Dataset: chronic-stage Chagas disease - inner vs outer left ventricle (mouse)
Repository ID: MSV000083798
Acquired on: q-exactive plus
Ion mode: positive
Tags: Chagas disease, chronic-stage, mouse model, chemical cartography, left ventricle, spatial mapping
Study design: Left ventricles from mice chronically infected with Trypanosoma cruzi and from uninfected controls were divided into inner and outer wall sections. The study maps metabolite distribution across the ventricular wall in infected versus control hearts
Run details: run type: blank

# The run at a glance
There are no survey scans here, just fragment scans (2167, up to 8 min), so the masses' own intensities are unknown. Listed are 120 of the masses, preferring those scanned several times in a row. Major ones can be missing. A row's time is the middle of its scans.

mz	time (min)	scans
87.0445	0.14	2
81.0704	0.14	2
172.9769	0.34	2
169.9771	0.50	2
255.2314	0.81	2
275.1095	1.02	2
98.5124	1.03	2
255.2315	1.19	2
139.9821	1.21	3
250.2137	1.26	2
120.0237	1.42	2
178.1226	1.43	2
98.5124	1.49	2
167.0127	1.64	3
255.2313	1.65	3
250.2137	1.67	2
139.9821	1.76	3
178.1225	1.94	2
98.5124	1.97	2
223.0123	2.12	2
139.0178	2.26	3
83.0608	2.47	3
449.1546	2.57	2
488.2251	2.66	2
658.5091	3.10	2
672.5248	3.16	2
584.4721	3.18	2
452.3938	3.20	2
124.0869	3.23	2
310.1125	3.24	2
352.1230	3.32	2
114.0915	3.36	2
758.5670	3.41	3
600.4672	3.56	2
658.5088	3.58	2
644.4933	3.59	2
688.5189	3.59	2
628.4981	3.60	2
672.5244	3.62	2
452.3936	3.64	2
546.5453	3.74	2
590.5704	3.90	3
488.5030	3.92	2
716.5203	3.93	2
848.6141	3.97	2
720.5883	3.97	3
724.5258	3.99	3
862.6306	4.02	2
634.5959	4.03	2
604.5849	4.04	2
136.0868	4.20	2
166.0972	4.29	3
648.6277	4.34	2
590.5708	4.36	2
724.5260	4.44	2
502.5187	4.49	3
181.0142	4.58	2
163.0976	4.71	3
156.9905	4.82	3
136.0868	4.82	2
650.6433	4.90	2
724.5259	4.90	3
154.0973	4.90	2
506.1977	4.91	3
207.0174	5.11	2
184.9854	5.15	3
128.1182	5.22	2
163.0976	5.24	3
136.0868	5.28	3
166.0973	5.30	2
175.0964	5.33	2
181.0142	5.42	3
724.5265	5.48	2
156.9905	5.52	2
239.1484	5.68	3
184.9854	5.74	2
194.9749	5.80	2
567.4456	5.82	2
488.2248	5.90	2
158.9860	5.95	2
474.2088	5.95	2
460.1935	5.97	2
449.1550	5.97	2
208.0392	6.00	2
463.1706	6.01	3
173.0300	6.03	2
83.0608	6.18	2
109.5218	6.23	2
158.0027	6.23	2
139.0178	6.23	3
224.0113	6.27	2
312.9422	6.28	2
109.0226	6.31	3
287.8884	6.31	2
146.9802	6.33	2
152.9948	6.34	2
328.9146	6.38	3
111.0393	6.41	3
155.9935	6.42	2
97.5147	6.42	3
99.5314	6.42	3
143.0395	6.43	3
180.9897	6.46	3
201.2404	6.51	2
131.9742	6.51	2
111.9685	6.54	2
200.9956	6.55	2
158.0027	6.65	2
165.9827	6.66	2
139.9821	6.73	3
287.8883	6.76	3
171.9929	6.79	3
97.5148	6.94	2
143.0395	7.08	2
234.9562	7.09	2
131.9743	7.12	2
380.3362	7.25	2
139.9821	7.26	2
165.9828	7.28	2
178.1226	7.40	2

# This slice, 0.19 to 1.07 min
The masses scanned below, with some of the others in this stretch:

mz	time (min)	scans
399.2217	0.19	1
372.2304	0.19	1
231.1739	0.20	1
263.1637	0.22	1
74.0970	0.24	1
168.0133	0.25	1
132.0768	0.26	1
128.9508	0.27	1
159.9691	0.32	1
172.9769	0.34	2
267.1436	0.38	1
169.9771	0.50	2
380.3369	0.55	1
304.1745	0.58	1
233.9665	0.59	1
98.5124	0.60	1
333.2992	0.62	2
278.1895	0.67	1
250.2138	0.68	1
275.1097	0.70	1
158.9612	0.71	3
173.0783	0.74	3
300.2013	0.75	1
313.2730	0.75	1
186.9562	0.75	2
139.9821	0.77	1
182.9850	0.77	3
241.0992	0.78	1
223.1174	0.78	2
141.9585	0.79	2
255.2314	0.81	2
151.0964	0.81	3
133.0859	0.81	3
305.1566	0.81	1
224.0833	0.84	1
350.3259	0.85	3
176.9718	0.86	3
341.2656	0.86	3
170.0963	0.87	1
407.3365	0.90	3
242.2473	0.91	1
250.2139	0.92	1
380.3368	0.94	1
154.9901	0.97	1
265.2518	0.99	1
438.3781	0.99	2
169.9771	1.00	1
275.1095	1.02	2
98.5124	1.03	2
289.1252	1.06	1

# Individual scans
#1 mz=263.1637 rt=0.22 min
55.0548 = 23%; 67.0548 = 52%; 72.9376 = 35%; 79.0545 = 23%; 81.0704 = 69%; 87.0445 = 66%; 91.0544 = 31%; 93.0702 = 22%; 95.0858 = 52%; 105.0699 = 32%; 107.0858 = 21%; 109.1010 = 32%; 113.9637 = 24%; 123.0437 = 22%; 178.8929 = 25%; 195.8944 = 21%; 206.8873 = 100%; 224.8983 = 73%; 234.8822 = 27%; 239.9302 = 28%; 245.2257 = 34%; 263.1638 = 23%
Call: The ion is C16H23O3+.
Annotated peaks:
  263.1638 C16H23O3+ precursor
  123.0437 C7H7O2+
  109.1010 C8H13+
  107.0858 C8H11+
  105.0699 C8H9+
  95.0858 C7H11+
  93.0702 C7H9+
  91.0544 C7H7+
  87.0445 C4H7O2+
  81.0704 C6H9+
  79.0545 C6H7+
  67.0548 C5H7+
  55.0548 C4H7+

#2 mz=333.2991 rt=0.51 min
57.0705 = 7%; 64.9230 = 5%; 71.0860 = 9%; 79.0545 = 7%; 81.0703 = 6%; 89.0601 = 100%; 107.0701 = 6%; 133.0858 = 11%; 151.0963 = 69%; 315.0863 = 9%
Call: [M+H]+ of C19H40O4; a weak lead is 2-[2-(2-tridecoxyethoxy)ethoxy]ethanol, CCCCCCCCCCCCCOCCOCCOCCO or something close to it.
Annotated peaks:
  151.0963 C6H15O4+
  107.0701 C4H11O3+
  81.0703 C6H9+
  79.0545 C6H7+
  71.0860 C5H11+
  57.0705 C4H9+
Ranked candidates for C19H40O4 [M+H]+:
  2-[2-(2-tridecoxyethoxy)ethoxy]ethanol, CCCCCCCCCCCCCOCCOCCOCCO 40%
  something else 60%

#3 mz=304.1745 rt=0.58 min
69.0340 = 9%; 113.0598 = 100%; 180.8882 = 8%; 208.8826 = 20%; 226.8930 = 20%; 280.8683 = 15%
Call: [M+NH4]+ of C14H22O6; a weak lead is C=C(C)C(=O)OCCOCCOCCOC(=O)C(=C)C or something close to it.
Annotated peaks:
  113.0598 C6H9O2+
  69.0340 C4H5O+
Ranked candidates for C14H22O6 [M+NH4]+:
  C=C(C)C(=O)OCCOCCOCCOC(=O)C(=C)C 44%
  something else 56%

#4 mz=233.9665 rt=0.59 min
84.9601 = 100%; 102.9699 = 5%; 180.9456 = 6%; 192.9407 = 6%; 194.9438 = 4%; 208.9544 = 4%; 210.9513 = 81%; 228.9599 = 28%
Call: Likely inorganic or metal-containing ion.

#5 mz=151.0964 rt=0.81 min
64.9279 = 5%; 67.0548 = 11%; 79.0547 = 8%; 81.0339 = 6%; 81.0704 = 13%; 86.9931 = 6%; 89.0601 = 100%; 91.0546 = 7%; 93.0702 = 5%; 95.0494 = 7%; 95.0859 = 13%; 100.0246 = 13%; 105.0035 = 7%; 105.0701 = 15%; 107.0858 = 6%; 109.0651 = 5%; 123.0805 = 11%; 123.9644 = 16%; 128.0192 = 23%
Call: [M+H]+ of C6H14O4; a weak lead is Triethylene glycol, OCCOCCOCCO or something close to it.
Annotated peaks:
  89.0601 C4H9O2+ (loss of C2H6O2)
  81.0339 C5H5O+
  79.0547 C6H7+
  67.0548 C5H7+
Ranked candidates for C6H14O4 [M+H]+:
  Triethylene glycol, OCCOCCOCCO 49%
  something else 51%

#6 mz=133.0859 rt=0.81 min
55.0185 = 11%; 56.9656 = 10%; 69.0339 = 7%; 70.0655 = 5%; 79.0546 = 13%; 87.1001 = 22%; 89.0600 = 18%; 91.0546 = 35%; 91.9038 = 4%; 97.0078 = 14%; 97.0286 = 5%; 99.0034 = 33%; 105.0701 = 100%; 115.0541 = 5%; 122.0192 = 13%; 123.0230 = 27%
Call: Tentative composition C6H13O3+. May be an in-source fragment. Much of the strong signal is not assigned to this ion.

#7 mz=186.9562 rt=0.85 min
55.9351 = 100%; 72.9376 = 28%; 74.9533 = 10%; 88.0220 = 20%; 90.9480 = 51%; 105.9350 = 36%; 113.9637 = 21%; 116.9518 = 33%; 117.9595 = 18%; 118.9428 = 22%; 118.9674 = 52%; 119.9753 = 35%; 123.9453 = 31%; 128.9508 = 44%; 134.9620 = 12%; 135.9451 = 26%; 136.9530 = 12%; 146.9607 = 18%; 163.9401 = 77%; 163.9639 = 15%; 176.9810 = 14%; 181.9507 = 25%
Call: Likely inorganic or metal-containing ion.

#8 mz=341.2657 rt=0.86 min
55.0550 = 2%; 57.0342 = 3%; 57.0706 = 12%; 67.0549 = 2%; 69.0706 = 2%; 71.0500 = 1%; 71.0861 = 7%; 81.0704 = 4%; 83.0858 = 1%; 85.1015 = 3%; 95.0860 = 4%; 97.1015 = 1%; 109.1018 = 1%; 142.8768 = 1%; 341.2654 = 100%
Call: Fragments with one fitting formula: 109.1018 C8H13+, 97.1015 C7H13+, 95.0860 C7H11+, 85.1015 C6H13+, 83.0858 C6H11+, 81.0704 C6H9+, 71.0861 C5H11+, 69.0706 C5H9+, 67.0549 C5H7+, 57.0706 C4H9+, 57.0342 C3H5O+, 55.0550 C4H7+. Tentative formulas, best first: C18H38NaO4+, score 0.19. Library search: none.

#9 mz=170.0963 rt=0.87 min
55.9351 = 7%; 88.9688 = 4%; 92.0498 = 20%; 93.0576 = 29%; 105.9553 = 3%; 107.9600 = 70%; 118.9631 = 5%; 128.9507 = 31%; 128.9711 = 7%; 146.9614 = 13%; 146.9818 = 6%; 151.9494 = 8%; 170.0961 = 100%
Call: The ion is C12H12N+.

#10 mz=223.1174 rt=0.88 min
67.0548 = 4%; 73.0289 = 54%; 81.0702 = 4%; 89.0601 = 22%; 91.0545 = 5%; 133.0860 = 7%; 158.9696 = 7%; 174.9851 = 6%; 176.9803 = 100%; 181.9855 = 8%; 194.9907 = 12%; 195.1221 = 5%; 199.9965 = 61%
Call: The ion is C9H19O6+. Much of the strong signal is not assigned to this ion.

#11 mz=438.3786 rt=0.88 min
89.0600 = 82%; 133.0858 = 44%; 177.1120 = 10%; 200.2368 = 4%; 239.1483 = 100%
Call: Ion C23H52NO6+, likely [M+NH4]+ of C23H48O6; structure open. Likely class: Organooxygen compounds.
Annotated peaks:
  239.1483 C10H23O6+
  200.2368 C13H30N+
Ranked candidates for C23H48O6 [M+NH4]+:
  2-[2-[2-[2-(2-tridecoxyethoxy)ethoxy]ethoxy]ethoxy]ethanol, CCCCCCCCCCCCCOCCOCCOCCOCCOCCO 20%
  CCCCCCCCCCCC(C)OCCOCCOCCOCCOCCO (in silico) 11%
  something else 69%

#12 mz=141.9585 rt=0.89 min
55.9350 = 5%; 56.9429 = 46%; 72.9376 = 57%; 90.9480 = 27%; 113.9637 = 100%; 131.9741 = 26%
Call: Likely inorganic or metal-containing ion.

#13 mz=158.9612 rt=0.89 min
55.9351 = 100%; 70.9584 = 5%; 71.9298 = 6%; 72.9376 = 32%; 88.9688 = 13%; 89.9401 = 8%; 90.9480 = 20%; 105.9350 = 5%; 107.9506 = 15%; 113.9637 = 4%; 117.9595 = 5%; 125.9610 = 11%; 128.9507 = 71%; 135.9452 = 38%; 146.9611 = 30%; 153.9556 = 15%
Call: Likely inorganic or metal-containing ion.

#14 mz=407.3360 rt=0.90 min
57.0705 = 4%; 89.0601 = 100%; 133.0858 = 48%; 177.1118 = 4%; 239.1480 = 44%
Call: Likely Laureth-5, CCCCCCCCCCCCOCCOCCOCCOCCOCCO or a close isomer (C22H46O6, [M+H]+).
Annotated peaks:
  57.0705 C4H9+
Ranked candidates for C22H46O6 [M+H]+:
  Laureth-5, CCCCCCCCCCCCOCCOCCOCCOCCOCCO 36%
  CCCCCCCCC(C)CCOCCOCCOCCOCCOCCO 4%
  CCCCCCC(C)CCCCOCCOCCOCCOCCOCCO 3%
  something else 57%

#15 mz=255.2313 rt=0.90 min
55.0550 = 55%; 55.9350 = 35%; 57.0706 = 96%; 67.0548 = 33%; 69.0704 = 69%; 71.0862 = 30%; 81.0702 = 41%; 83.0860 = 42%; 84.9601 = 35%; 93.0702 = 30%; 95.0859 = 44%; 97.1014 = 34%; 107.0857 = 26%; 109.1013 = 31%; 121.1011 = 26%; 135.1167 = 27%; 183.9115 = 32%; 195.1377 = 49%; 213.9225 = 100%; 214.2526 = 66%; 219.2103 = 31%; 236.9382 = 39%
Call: The ion is C16H31O2+.
Annotated peaks:
  219.2103 C16H27+ (loss of 2 H2O)
  135.1167 C10H15+
  121.1011 C9H13+
  109.1013 C8H13+
  107.0857 C8H11+
  97.1014 C7H13+
  95.0859 C7H11+
  93.0702 C7H9+
  83.0860 C6H11+
  81.0702 C6H9+
  71.0862 C5H11+
  69.0704 C5H9+
  67.0548 C5H7+
  57.0706 C4H9+
  55.0550 C4H7+

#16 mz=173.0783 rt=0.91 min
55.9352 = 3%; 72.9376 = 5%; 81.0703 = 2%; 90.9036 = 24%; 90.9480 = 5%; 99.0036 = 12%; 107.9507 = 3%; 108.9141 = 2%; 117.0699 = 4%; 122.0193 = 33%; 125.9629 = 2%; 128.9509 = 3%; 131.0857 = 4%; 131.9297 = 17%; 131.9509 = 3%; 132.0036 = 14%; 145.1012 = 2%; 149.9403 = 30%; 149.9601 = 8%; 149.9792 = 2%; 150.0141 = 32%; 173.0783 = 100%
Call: Likely inorganic or metal-containing ion. A better scan would help confirm this.

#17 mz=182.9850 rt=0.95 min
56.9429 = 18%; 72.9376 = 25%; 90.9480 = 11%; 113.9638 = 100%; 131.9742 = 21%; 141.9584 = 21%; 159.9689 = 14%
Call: Likely inorganic or metal-containing ion.

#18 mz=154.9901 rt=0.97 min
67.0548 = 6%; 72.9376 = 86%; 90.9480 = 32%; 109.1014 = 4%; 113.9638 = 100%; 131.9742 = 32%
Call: Likely inorganic or metal-containing ion.

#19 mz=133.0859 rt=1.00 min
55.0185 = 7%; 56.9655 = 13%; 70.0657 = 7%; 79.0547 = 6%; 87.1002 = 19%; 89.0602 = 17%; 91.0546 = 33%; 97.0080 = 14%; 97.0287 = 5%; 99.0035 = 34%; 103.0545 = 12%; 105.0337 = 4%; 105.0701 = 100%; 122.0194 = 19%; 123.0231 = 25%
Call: Tentative composition C6H13O3+. May be an in-source fragment. Much of the strong signal is not assigned to this ion.

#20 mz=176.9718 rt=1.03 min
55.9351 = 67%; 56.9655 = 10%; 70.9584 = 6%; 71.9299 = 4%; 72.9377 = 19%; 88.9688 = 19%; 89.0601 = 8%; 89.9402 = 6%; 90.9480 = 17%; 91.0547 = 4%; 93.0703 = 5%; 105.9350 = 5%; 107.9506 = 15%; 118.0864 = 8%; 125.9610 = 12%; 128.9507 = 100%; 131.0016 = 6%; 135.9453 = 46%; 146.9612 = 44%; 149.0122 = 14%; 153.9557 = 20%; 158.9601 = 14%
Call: Likely inorganic or metal-containing ion.

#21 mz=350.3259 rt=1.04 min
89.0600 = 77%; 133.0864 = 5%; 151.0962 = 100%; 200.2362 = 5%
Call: [M+NH4]+ of C19H40O4; a weak lead is 2-[2-(2-tridecoxyethoxy)ethoxy]ethanol, CCCCCCCCCCCCCOCCOCCOCCO or something close to it. Likely class: Organooxygen compounds.
Annotated peaks:
  151.0962 C6H15O4+
Ranked candidates for C19H40O4 [M+NH4]+:
  2-[2-(2-tridecoxyethoxy)ethoxy]ethanol, CCCCCCCCCCCCCOCCOCCOCCO 31%
  2-[2-(2-tridecan-2-yloxyethoxy)ethoxy]ethanol, CCCCCCCCCCCC(C)OCCOCCOCCO 9%
  something else 60%

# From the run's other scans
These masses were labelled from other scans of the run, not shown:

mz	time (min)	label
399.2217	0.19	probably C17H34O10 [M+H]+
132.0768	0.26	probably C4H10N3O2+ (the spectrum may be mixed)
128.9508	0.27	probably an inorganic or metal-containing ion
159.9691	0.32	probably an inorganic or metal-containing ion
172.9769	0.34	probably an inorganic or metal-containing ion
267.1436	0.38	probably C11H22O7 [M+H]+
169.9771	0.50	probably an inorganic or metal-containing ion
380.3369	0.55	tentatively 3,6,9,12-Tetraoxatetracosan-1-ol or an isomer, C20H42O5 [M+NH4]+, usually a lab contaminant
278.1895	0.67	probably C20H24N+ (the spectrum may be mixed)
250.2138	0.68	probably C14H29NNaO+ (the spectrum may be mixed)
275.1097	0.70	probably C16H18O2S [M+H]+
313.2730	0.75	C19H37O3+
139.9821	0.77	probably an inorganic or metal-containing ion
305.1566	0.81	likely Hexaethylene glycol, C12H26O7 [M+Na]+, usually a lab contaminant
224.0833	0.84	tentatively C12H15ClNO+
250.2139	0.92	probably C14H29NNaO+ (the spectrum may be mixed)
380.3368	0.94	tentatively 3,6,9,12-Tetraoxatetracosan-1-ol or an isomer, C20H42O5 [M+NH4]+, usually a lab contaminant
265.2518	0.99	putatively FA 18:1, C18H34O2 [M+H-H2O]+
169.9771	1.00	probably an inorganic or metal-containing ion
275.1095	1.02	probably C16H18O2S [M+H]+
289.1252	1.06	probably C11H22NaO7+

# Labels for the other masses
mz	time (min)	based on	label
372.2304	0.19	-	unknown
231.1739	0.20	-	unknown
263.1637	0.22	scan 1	C16H23O3+
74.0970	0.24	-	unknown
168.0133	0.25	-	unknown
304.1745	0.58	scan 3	tentatively C=C(C)C(=O)OCCOCCOCCOC(=O)C(=C)C or an isomer, C14H22O6 [M+NH4]+, usually a lab contaminant
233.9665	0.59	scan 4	probably an inorganic or metal-containing ion
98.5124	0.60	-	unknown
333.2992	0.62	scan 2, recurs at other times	tentatively 2-[2-(2-tridecoxyethoxy)ethoxy]ethanol or an isomer, C19H40O4 [M+H]+, usually a lab contaminant (perhaps background, or a peak's tail)
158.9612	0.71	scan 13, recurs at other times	probably an inorganic or metal-containing ion (perhaps background, or a peak's tail)
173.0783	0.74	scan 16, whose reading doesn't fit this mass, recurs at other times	unknown (perhaps background, or a peak's tail)
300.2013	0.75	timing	probably [M+NH4]+ of the molecule that gives 305.1566 (likely Hexaethylene glycol), usually a lab contaminant
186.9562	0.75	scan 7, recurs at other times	probably an inorganic or metal-containing ion (perhaps background, or a peak's tail)
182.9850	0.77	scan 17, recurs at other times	probably an inorganic or metal-containing ion (perhaps background, or a peak's tail)
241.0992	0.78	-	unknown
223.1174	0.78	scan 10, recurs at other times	probably C9H19O6+ (the spectrum may be mixed) (perhaps background, or a peak's tail)
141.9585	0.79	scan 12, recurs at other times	probably an inorganic or metal-containing ion (perhaps background, or a peak's tail)
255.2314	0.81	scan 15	C16H31O2+
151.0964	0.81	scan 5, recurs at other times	tentatively Triethylene glycol or an isomer, C6H14O4 [M+H]+, usually a lab contaminant (perhaps background, or a peak's tail)
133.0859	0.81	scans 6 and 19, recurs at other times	tentatively C6H13O3+ (the spectrum may be mixed) (perhaps background, or a peak's tail)
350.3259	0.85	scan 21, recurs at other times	tentatively 2-[2-(2-tridecoxyethoxy)ethoxy]ethanol or an isomer, C19H40O4 [M+NH4]+, usually a lab contaminant (perhaps background, or a peak's tail)
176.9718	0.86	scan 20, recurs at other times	probably an inorganic or metal-containing ion (perhaps background, or a peak's tail)
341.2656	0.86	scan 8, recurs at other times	unknown (perhaps background, or a peak's tail)
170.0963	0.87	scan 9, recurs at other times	probably C12H12N+ (perhaps background, or a peak's tail)
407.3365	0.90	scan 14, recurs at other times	likely Laureth-5 or an isomer, C22H46O6 [M+H]+, usually a lab contaminant (perhaps background, or a peak's tail)
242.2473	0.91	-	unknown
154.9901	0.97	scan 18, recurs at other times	probably an inorganic or metal-containing ion (perhaps background, or a peak's tail)
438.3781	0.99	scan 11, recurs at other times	probably C23H48O6 [M+NH4]+ (perhaps background, or a peak's tail)
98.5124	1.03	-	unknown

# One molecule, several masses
- At 0.81 min, 2 masses probably come from one molecule, likely Hexaethylene glycol (C12H26O7), usually a lab contaminant: 305.1566 [M+Na]+ and 300.2013 [M+NH4]+.